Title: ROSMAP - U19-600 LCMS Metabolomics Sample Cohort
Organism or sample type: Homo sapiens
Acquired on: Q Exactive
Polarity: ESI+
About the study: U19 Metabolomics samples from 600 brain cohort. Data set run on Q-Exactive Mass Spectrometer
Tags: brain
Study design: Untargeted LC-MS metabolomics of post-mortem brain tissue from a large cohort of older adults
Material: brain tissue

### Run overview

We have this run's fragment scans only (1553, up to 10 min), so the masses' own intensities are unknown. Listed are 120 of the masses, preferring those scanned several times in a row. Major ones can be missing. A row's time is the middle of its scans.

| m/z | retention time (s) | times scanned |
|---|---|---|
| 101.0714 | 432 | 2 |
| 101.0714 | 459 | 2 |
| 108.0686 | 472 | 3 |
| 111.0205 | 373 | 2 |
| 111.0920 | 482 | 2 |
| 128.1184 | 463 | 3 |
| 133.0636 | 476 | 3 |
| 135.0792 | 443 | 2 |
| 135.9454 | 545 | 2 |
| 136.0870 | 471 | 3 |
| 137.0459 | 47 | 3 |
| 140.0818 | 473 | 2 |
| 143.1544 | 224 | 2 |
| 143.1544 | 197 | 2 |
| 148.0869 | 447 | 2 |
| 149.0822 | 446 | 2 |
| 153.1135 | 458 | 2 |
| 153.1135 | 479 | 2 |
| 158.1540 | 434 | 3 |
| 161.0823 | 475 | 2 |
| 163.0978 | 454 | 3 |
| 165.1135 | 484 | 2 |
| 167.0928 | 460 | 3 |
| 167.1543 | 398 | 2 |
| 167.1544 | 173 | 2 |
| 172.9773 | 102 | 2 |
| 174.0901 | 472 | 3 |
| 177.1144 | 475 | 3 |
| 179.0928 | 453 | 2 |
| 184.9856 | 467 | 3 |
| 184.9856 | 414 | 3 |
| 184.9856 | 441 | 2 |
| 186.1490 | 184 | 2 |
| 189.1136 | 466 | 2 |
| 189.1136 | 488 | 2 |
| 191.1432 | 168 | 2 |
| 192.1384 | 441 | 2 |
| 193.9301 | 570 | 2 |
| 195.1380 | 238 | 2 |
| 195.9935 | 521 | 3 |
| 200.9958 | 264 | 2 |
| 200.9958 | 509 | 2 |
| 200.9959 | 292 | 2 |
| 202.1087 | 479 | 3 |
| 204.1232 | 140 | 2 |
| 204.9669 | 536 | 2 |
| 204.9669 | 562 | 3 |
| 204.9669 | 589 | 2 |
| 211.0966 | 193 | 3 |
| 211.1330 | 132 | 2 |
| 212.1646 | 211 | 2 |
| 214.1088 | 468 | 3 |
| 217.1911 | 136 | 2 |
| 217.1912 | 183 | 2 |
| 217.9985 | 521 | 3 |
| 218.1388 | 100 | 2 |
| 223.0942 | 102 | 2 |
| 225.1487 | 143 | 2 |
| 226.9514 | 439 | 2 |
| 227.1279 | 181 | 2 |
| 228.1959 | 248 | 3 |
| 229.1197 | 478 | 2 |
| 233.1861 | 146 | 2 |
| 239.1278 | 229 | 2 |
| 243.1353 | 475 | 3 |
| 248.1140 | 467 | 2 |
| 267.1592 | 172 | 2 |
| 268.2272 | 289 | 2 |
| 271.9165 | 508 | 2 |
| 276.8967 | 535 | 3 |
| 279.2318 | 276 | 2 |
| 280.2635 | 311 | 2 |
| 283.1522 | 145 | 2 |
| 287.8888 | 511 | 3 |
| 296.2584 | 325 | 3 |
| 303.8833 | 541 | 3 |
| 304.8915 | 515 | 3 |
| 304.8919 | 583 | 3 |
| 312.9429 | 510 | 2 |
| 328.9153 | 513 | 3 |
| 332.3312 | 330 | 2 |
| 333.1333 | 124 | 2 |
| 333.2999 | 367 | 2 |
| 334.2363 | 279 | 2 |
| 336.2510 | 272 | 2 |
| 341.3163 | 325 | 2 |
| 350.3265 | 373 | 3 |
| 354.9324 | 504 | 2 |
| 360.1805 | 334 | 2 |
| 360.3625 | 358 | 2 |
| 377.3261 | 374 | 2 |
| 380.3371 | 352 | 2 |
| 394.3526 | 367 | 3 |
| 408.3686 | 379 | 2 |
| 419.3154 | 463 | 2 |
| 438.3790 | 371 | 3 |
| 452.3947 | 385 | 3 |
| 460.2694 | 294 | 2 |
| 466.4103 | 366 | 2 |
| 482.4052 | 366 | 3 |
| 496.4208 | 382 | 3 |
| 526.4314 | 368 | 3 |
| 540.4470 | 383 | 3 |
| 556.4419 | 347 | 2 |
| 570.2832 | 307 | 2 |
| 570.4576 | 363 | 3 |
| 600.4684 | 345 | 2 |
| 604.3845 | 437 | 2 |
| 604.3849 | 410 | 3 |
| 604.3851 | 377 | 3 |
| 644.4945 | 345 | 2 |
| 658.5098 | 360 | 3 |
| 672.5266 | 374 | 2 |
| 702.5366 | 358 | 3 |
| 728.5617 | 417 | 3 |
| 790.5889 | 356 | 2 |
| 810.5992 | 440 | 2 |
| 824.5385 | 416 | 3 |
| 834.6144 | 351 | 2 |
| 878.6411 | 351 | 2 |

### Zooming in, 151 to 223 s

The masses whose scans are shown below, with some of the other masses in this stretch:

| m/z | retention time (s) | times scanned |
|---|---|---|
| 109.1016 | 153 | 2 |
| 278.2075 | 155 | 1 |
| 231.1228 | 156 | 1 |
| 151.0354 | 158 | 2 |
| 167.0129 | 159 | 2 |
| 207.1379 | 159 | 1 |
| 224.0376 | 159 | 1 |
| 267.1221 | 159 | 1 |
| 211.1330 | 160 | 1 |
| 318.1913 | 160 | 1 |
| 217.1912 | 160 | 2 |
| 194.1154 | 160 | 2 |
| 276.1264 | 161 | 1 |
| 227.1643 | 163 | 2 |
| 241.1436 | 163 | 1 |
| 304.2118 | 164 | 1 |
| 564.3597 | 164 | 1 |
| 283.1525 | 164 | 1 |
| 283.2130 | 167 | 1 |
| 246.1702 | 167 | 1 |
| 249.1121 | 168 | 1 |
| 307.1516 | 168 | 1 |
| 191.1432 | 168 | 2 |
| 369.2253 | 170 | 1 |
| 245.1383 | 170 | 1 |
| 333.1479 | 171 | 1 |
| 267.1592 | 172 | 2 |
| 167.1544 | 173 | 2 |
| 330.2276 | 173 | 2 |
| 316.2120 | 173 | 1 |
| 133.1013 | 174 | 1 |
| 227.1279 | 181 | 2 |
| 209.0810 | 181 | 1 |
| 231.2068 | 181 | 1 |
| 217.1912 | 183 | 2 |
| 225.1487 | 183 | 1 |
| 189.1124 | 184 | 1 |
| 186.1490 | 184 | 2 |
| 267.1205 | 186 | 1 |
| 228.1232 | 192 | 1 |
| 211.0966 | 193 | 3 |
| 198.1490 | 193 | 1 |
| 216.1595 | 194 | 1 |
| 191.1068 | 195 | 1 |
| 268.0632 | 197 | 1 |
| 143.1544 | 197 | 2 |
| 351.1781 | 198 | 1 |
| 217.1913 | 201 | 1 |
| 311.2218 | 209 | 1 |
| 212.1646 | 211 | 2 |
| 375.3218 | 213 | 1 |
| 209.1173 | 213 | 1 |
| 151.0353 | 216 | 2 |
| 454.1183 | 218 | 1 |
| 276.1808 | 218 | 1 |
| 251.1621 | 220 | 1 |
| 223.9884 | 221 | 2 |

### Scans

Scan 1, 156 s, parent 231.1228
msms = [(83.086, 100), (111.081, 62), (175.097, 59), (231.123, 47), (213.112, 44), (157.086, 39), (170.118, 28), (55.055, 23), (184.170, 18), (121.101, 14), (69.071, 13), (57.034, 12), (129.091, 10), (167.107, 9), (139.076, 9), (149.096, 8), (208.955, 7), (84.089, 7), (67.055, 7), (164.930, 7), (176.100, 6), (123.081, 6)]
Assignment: C11H19O5+; most likely C11H18O5 as [M+H]+. No structure assigned.
Possible structures for C11H18O5 [M+H]+ (probability):
  8-(oxiran-2-ylmethoxy)-8-oxooctanoic acid, O=C(O)CCCCCCC(=O)OCC1CO1 (28%)
  not listed (72%)
Annotated peaks:
  m/z 55.055 C4H7+
  m/z 57.034 C3H5O+
  m/z 67.055 C5H7+
  m/z 69.071 C5H9+
  m/z 83.086 C6H11+
  m/z 111.081 C7H11O+
  m/z 121.101 C9H13+
  m/z 123.081 C8H11O+
  m/z 129.091 C7H13O2+
  m/z 139.076 C8H11O2+ loss of C3H8O3
  m/z 149.096 C10H13O+
  m/z 157.086 C8H13O3+ loss of C3H6O2
  m/z 167.107 C10H15O2+ loss of CH2O2 + H2O
  m/z 175.097 C8H15O4+ loss of C3H4O
  m/z 213.112 C11H17O4+ loss of H2O
  m/z 231.123 C11H19O5+ precursor

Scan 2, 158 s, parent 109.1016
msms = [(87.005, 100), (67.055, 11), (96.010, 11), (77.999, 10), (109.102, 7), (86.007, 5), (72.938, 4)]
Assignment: The ion is C8H13+. This scan alone may not settle the call. Some main peaks are unassigned, so the spectrum may be mixed.

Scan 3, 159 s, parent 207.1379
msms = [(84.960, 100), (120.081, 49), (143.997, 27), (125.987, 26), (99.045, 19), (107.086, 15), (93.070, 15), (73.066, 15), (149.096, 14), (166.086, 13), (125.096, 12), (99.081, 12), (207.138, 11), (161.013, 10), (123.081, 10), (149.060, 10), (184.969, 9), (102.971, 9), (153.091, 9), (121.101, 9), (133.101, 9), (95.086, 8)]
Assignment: By mass alone: 149.096 C10H13O+, 133.101 C10H13+, 125.096 C8H13O+, 123.081 C8H11O+, 121.101 C9H13+, 107.086 C8H11+, 99.081 C6H11O+, 99.045 C5H7O2+, 95.086 C7H11+, 93.070 C7H9+.

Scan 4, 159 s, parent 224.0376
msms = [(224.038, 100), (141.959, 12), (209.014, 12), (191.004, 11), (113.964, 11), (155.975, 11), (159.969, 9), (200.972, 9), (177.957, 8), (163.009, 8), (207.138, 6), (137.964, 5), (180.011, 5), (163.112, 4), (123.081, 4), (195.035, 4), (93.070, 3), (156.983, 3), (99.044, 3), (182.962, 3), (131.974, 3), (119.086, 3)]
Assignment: Best ion formula, uncertain: C10H10NO3S+.
Annotated peaks:
  m/z 93.070 C7H9+
  m/z 99.044 C5H7O2+
  m/z 113.964 C3NO2S+
  m/z 156.983 C5H3NO3S+•
  m/z 163.009 C8H5NOS+•
  m/z 180.011 C8H6NO2S+ loss of C2H4O
  m/z 191.004 C9H5NO2S+•
  m/z 195.035 C9H9NO2S+•
  m/z 209.014 C9H7NO3S+•
  m/z 224.038 C10H10NO3S+ precursor

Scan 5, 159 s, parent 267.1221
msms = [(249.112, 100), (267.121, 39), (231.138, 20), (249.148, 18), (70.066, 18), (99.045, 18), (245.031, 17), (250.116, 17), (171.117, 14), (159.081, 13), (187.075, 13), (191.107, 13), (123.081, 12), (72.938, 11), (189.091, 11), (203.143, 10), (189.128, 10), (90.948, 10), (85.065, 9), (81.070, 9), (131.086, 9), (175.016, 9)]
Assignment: Neutral losses: H2O to 249.112. By mass alone: 131.086 C10H11+, 123.081 C8H11O+, 99.045 C5H7O2+, 85.065 C5H9O+, 81.070 C6H9+.

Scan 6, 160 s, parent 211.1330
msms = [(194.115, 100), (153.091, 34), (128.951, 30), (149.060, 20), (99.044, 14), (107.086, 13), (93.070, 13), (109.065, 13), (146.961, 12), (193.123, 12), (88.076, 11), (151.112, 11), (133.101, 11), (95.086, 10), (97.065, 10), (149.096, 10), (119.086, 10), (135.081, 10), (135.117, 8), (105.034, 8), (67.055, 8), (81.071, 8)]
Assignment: C12H19O3+; most likely C12H18O3 as [M+H]+. No structure assigned.
Annotated peaks:
  m/z 67.055 C5H7+
  m/z 81.071 C6H9+
  m/z 93.070 C7H9+
  m/z 95.086 C7H11+
  m/z 97.065 C6H9O+
  m/z 99.044 C5H7O2+
  m/z 105.034 C7H5O+
  m/z 107.086 C8H11+
  m/z 109.065 C7H9O+
  m/z 119.086 C9H11+ loss of C3H8O3
  m/z 133.101 C10H13+ loss of C2H6O3
  m/z 135.081 C9H11O+ loss of C3H8O2
  m/z 135.117 C10H15+ loss of C2H4O3
  m/z 149.060 C9H9O2+
  m/z 149.096 C10H13O+ loss of C2H6O2
  m/z 151.112 C10H15O+ loss of C2H4O2
  m/z 153.091 C9H13O2+ loss of C3H6O
  m/z 193.123 C12H17O2+ loss of H2O

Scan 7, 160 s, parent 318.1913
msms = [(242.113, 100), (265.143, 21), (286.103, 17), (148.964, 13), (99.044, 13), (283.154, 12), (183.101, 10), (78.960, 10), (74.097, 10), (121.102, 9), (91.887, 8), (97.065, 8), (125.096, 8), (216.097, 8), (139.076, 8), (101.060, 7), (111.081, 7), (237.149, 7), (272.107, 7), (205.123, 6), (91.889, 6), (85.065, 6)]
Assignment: The ion is C15H28NO6+. This scan alone may not settle the call.

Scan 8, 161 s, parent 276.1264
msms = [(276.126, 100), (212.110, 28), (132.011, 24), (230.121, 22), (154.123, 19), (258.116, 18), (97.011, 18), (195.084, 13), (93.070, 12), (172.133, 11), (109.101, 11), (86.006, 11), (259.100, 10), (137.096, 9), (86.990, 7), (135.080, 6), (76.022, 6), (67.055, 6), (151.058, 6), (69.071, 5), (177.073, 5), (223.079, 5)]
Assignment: [M+H]+ of C12H21NO4S; best candidate, uncertain: 2-(7-carboxyheptyl)-1,3-thiazolidine-4-carboxylic acid, O=C(O)CCCCCCCC1NC(C(=O)O)CS1. Class: Carboxylic acids and derivatives.
Possible structures for C12H21NO4S [M+H]+ (probability):
  2-(7-carboxyheptyl)-1,3-thiazolidine-4-carboxylic acid, O=C(O)CCCCCCCC1NC(C(=O)O)CS1 (68%)
  not listed (32%)
Annotated peaks:
  m/z 67.055 C5H7+
  m/z 69.071 C5H9+
  m/z 76.022 C2H6NS+
  m/z 86.006 C3H4NS+
  m/z 86.990 C3H3OS+
  m/z 93.070 C7H9+
  m/z 97.011 C5H5S+
  m/z 109.101 C8H13+
  m/z 132.011 C4H6NO2S+
  m/z 135.080 C9H11O+
  m/z 137.096 C9H13O+
  m/z 151.058 C9H11S+
  m/z 154.123 C9H16NO+
  m/z 172.133 C9H18NO2+
  m/z 177.073 C11H13S+
  m/z 195.084 C11H15OS+
  m/z 212.110 C11H18NOS+ loss of CH2O2 + H2O
  m/z 223.079 C12H15O2S+ loss of 2 H2O + NH3
  m/z 230.121 C11H20NO2S+ loss of CH2O2
  m/z 258.116 C12H20NO3S+ loss of H2O
  m/z 259.100 C12H19O4S+ loss of NH3
  m/z 276.126 C12H22NO4S+ precursor

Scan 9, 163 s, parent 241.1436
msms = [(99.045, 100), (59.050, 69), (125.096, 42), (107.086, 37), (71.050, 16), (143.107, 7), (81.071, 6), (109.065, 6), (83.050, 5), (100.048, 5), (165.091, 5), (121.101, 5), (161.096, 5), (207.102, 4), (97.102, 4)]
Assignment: C13H21O4+; most likely C13H20O4 as [M+H]+. No structure assigned.
Possible structures for C13H20O4 [M+H]+ (probability):
  6,6-dimethylundecane-2,5,7,10-tetrone, CC(=O)CCC(=O)C(C)(C)C(=O)CCC(C)=O (in silico) (13%)
  tridecane-2,5,9,12-tetrone, CC(=O)CCC(=O)CCCC(=O)CCC(C)=O (8%)
  CC12CCC3(OO1)C(C)(C)CCC(=O)C3(C)O2 (3%)
  not listed (76%)
Annotated peaks:
  m/z 59.050 C3H7O+
  m/z 71.050 C4H7O+
  m/z 81.071 C6H9+
  m/z 83.050 C5H7O+
  m/z 97.102 C7H13+
  m/z 99.045 C5H7O2+
  m/z 107.086 C8H11+
  m/z 109.065 C7H9O+
  m/z 121.101 C9H13+
  m/z 125.096 C8H13O+
  m/z 143.107 C8H15O2+ loss of C5H6O2
  m/z 161.096 C11H13O+
  m/z 165.091 C10H13O2+ loss of C3H8O2
  m/z 207.102 C12H15O3+

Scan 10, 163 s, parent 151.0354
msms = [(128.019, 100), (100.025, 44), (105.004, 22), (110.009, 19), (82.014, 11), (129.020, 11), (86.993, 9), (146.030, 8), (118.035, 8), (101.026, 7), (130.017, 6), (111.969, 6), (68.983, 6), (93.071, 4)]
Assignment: Likely magnesium adduct ion: MgC5H7N2O2+.

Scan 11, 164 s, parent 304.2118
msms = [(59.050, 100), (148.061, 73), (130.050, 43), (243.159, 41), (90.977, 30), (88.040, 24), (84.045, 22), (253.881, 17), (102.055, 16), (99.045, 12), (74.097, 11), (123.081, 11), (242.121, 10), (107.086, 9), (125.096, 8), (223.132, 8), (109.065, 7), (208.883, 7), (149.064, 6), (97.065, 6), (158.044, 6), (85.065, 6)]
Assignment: Best ion formula, uncertain: C15H30NO5+.
Annotated peaks:
  m/z 59.050 C3H7O+
  m/z 74.097 C4H12N+
  m/z 84.045 C4H6NO+
  m/z 85.065 C5H9O+
  m/z 88.040 C3H6NO2+
  m/z 97.065 C6H9O+
  m/z 99.045 C5H7O2+
  m/z 102.055 C4H8NO2+
  m/z 107.086 C8H11+
  m/z 109.065 C7H9O+
  m/z 123.081 C8H11O+
  m/z 125.096 C8H13O+
  m/z 130.050 C5H8NO3+
  m/z 148.061 C5H10NO4+
  m/z 158.044 C6H8NO4+
  m/z 243.159 C13H23O4+ loss of C2H7NO

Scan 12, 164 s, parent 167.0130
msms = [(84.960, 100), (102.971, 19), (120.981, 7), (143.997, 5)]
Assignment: Likely inorganic or metal-containing ion.

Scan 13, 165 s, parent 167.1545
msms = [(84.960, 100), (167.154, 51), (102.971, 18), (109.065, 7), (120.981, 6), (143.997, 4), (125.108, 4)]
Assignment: Best ion formula, uncertain: C10H19N2+. This spectrum alone may not be enough to confirm it. Some main peaks are unassigned, so the spectrum may be mixed.

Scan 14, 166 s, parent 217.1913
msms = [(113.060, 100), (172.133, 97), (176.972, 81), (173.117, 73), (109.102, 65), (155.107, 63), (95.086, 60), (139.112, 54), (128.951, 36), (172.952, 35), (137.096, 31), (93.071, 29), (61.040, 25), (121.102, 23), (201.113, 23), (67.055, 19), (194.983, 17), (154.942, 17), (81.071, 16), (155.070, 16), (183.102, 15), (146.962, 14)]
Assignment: Best ion formula, uncertain: C11H25N2O2+. Another ion of the same compound would help confirm this.
Annotated peaks:
  m/z 67.055 C5H7+
  m/z 81.071 C6H9+
  m/z 93.071 C7H9+
  m/z 95.086 C7H11+
  m/z 109.102 C8H13+
  m/z 113.060 C6H9O2+
  m/z 121.102 C9H13+
  m/z 139.112 C9H15O+
  m/z 172.133 C9H18NO2+ loss of C2H7N

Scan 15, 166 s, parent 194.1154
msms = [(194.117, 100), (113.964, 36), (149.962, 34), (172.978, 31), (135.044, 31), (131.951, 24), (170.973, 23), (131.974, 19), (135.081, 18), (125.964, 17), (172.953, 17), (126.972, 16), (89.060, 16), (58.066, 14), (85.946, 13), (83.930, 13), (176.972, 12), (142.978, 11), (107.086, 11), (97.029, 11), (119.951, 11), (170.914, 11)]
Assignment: Likely inorganic or metal-containing ion. This scan alone may not settle the call.

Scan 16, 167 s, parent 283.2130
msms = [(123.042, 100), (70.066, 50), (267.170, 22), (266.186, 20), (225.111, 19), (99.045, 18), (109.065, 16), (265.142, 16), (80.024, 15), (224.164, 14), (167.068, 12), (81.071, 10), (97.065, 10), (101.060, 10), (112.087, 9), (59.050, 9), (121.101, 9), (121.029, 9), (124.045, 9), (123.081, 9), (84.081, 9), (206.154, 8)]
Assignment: Neutral losses: NH3 to 266.186. By mass alone: 121.101 C9H13+, 112.087 C5H10N3+, 84.081 C5H10N+, 81.071 C6H9+.

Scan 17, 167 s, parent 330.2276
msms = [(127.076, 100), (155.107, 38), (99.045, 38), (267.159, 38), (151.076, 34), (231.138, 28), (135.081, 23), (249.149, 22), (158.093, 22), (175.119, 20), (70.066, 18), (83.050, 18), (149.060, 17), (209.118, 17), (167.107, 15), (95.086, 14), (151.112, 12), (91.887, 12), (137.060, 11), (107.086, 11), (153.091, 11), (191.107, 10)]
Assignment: C17H32NO5+; most likely C17H28O5 as [M+NH4]+. No structure assigned.
Possible structures for C17H28O5 [M+NH4]+ (probability):
  Arteether, CCOC1OC2OC3(C)CCC4C(C)CCC(C1C)C24OO3 (22%)
  not listed (78%)
Annotated peaks:
  m/z 83.050 C5H7O+
  m/z 95.086 C7H11+
  m/z 99.045 C5H7O2+
  m/z 107.086 C8H11+
  m/z 127.076 C7H11O2+
  m/z 135.081 C9H11O+
  m/z 137.060 C8H9O2+
  m/z 149.060 C9H9O2+
  m/z 151.076 C9H11O2+
  m/z 151.112 C10H15O+
  m/z 153.091 C9H13O2+
  m/z 155.107 C9H15O2+
  m/z 167.107 C10H15O2+
  m/z 231.138 C15H19O2+
  m/z 249.149 C15H21O3+
  m/z 267.159 C15H23O4+

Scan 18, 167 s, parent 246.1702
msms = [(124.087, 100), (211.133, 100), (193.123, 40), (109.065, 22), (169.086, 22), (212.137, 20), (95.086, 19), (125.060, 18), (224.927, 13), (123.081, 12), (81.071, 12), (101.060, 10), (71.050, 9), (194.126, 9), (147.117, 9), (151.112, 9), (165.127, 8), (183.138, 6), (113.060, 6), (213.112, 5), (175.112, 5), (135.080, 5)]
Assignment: C12H24NO4+; most likely C12H20O4 as [M+NH4]+. No structure assigned.
Annotated peaks:
  m/z 71.050 C4H7O+
  m/z 81.071 C6H9+
  m/z 95.086 C7H11+
  m/z 101.060 C5H9O2+
  m/z 109.065 C7H9O+
  m/z 113.060 C6H9O2+
  m/z 123.081 C8H11O+
  m/z 125.060 C7H9O2+
  m/z 135.080 C9H11O+
  m/z 147.117 C11H15+
  m/z 151.112 C10H15O+
  m/z 165.127 C11H17O+
  m/z 169.086 C9H13O3+
  m/z 175.112 C12H15O+
  m/z 183.138 C11H19O2+ loss of CH5NO2
  m/z 193.123 C12H17O2+ loss of 2 H2O + NH3
  m/z 211.133 C12H19O3+ loss of H2O + NH3

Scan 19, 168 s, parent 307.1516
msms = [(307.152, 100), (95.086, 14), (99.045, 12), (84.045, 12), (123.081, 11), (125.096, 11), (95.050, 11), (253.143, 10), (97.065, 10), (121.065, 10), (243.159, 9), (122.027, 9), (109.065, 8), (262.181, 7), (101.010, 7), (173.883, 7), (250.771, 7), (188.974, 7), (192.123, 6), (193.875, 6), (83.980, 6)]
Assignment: Best ion formula, uncertain: C15H24NaO5+. This scan alone may not settle the call.
Annotated peaks:
  m/z 95.050 C6H7O+
  m/z 95.086 C7H11+
  m/z 97.065 C6H9O+
  m/z 99.045 C5H7O2+
  m/z 109.065 C7H9O+
  m/z 121.065 C8H9O+
  m/z 123.081 C8H11O+
  m/z 125.096 C8H13O+
  m/z 243.159 C13H23O4+ loss of C2HNaO
  m/z 307.152 C15H24NaO5+ precursor

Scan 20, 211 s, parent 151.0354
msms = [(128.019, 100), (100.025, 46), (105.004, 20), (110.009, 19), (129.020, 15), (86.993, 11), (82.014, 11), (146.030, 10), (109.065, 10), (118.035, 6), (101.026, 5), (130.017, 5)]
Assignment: Likely magnesium adduct ion: MgC5H7N2O2+.

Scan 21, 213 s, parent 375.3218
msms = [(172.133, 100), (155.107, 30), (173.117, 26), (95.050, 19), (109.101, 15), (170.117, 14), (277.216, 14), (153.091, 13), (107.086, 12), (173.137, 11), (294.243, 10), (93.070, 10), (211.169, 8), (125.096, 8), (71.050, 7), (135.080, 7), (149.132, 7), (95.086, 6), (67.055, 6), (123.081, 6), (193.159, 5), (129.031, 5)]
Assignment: By mass alone: 172.133 C9H18NO2+, 155.107 C9H15O2+, 135.080 C9H11O+, 125.096 C8H13O+, 123.081 C8H11O+, 109.101 C8H13+, 107.086 C8H11+, 95.086 C7H11+, 95.050 C6H7O+, 93.070 C7H9+. Tentative formulas, best first: C20H43N2O4+ 0.40.

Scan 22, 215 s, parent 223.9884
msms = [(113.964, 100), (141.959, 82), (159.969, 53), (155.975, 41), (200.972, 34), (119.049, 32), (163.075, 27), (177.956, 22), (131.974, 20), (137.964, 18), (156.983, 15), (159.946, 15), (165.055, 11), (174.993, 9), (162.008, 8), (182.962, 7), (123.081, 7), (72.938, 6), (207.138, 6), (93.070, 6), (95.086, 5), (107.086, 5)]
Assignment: Likely inorganic or metal-containing ion.

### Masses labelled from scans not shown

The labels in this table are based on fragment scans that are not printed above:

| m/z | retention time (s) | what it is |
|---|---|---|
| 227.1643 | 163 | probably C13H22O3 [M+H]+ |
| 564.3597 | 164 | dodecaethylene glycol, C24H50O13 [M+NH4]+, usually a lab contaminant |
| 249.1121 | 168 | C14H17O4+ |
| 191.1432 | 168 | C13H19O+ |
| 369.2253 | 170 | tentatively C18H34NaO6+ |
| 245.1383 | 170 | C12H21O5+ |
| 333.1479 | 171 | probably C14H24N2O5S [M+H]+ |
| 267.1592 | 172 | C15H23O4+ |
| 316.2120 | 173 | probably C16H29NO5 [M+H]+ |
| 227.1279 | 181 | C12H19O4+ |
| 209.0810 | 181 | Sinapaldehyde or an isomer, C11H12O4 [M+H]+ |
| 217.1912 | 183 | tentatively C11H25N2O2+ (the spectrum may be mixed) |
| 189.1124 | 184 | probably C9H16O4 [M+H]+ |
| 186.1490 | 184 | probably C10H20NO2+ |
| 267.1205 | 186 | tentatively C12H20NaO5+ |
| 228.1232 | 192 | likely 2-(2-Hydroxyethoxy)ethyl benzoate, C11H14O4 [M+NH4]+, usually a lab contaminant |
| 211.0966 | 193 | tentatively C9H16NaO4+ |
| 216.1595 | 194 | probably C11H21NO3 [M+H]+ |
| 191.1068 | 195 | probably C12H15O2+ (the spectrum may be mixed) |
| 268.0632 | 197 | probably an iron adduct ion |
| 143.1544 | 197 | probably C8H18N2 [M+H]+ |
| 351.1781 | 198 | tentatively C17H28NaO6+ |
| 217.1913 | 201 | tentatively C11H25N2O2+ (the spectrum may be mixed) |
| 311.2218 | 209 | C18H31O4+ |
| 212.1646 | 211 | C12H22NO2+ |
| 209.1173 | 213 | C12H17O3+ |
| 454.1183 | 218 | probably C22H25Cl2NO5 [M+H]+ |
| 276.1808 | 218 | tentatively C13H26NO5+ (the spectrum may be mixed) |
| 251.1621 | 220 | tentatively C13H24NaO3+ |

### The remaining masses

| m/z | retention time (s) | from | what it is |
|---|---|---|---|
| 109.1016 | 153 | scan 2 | probably C8H13+ (the spectrum may be mixed) |
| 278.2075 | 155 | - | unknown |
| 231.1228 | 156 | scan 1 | probably C11H18O5 [M+H]+ |
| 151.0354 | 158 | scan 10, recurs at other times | probably a magnesium adduct ion (perhaps background, or a peak's tail) |
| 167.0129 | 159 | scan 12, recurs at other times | probably an inorganic or metal-containing ion (perhaps background, or a peak's tail) |
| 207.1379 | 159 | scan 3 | unknown |
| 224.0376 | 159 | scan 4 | tentatively C10H10NO3S+ |
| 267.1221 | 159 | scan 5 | unknown |
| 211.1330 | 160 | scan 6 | probably C12H18O3 [M+H]+ |
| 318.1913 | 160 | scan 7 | probably C15H28NO6+ |
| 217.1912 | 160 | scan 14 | tentatively C11H25N2O2+ |
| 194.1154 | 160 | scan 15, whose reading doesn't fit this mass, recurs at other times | unknown (perhaps background, or a peak's tail) |
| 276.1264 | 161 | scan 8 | tentatively 2-(7-carboxyheptyl)-1,3-thiazolidine-4-carboxylic acid, C12H21NO4S [M+H]+ |
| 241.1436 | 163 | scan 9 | probably C13H20O4 [M+H]+ |
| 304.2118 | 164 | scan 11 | tentatively C15H30NO5+ |
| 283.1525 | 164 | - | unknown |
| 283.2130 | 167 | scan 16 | unknown |
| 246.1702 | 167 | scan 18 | probably C12H20O4 [M+NH4]+ |
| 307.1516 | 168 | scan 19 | tentatively C15H24NaO5+ |
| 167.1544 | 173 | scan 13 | tentatively C10H19N2+ (the spectrum may be mixed) |
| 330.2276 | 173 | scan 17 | probably C17H28O5 [M+NH4]+ |
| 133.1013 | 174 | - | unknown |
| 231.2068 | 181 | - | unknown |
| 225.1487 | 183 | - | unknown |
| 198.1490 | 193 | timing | probably [M+H-H2O]+ of the molecule that gives 216.1595 (C11H21NO3) |
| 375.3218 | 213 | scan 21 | unknown |
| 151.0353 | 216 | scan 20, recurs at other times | probably a magnesium adduct ion (perhaps background, or a peak's tail) |
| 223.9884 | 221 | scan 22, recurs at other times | probably an inorganic or metal-containing ion (perhaps background, or a peak's tail) |

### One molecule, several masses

- At 194 s, 2 masses probably come from one molecule, C11H21NO3: 216.1595 [M+H]+ and 198.1490 [M+H-H2O]+.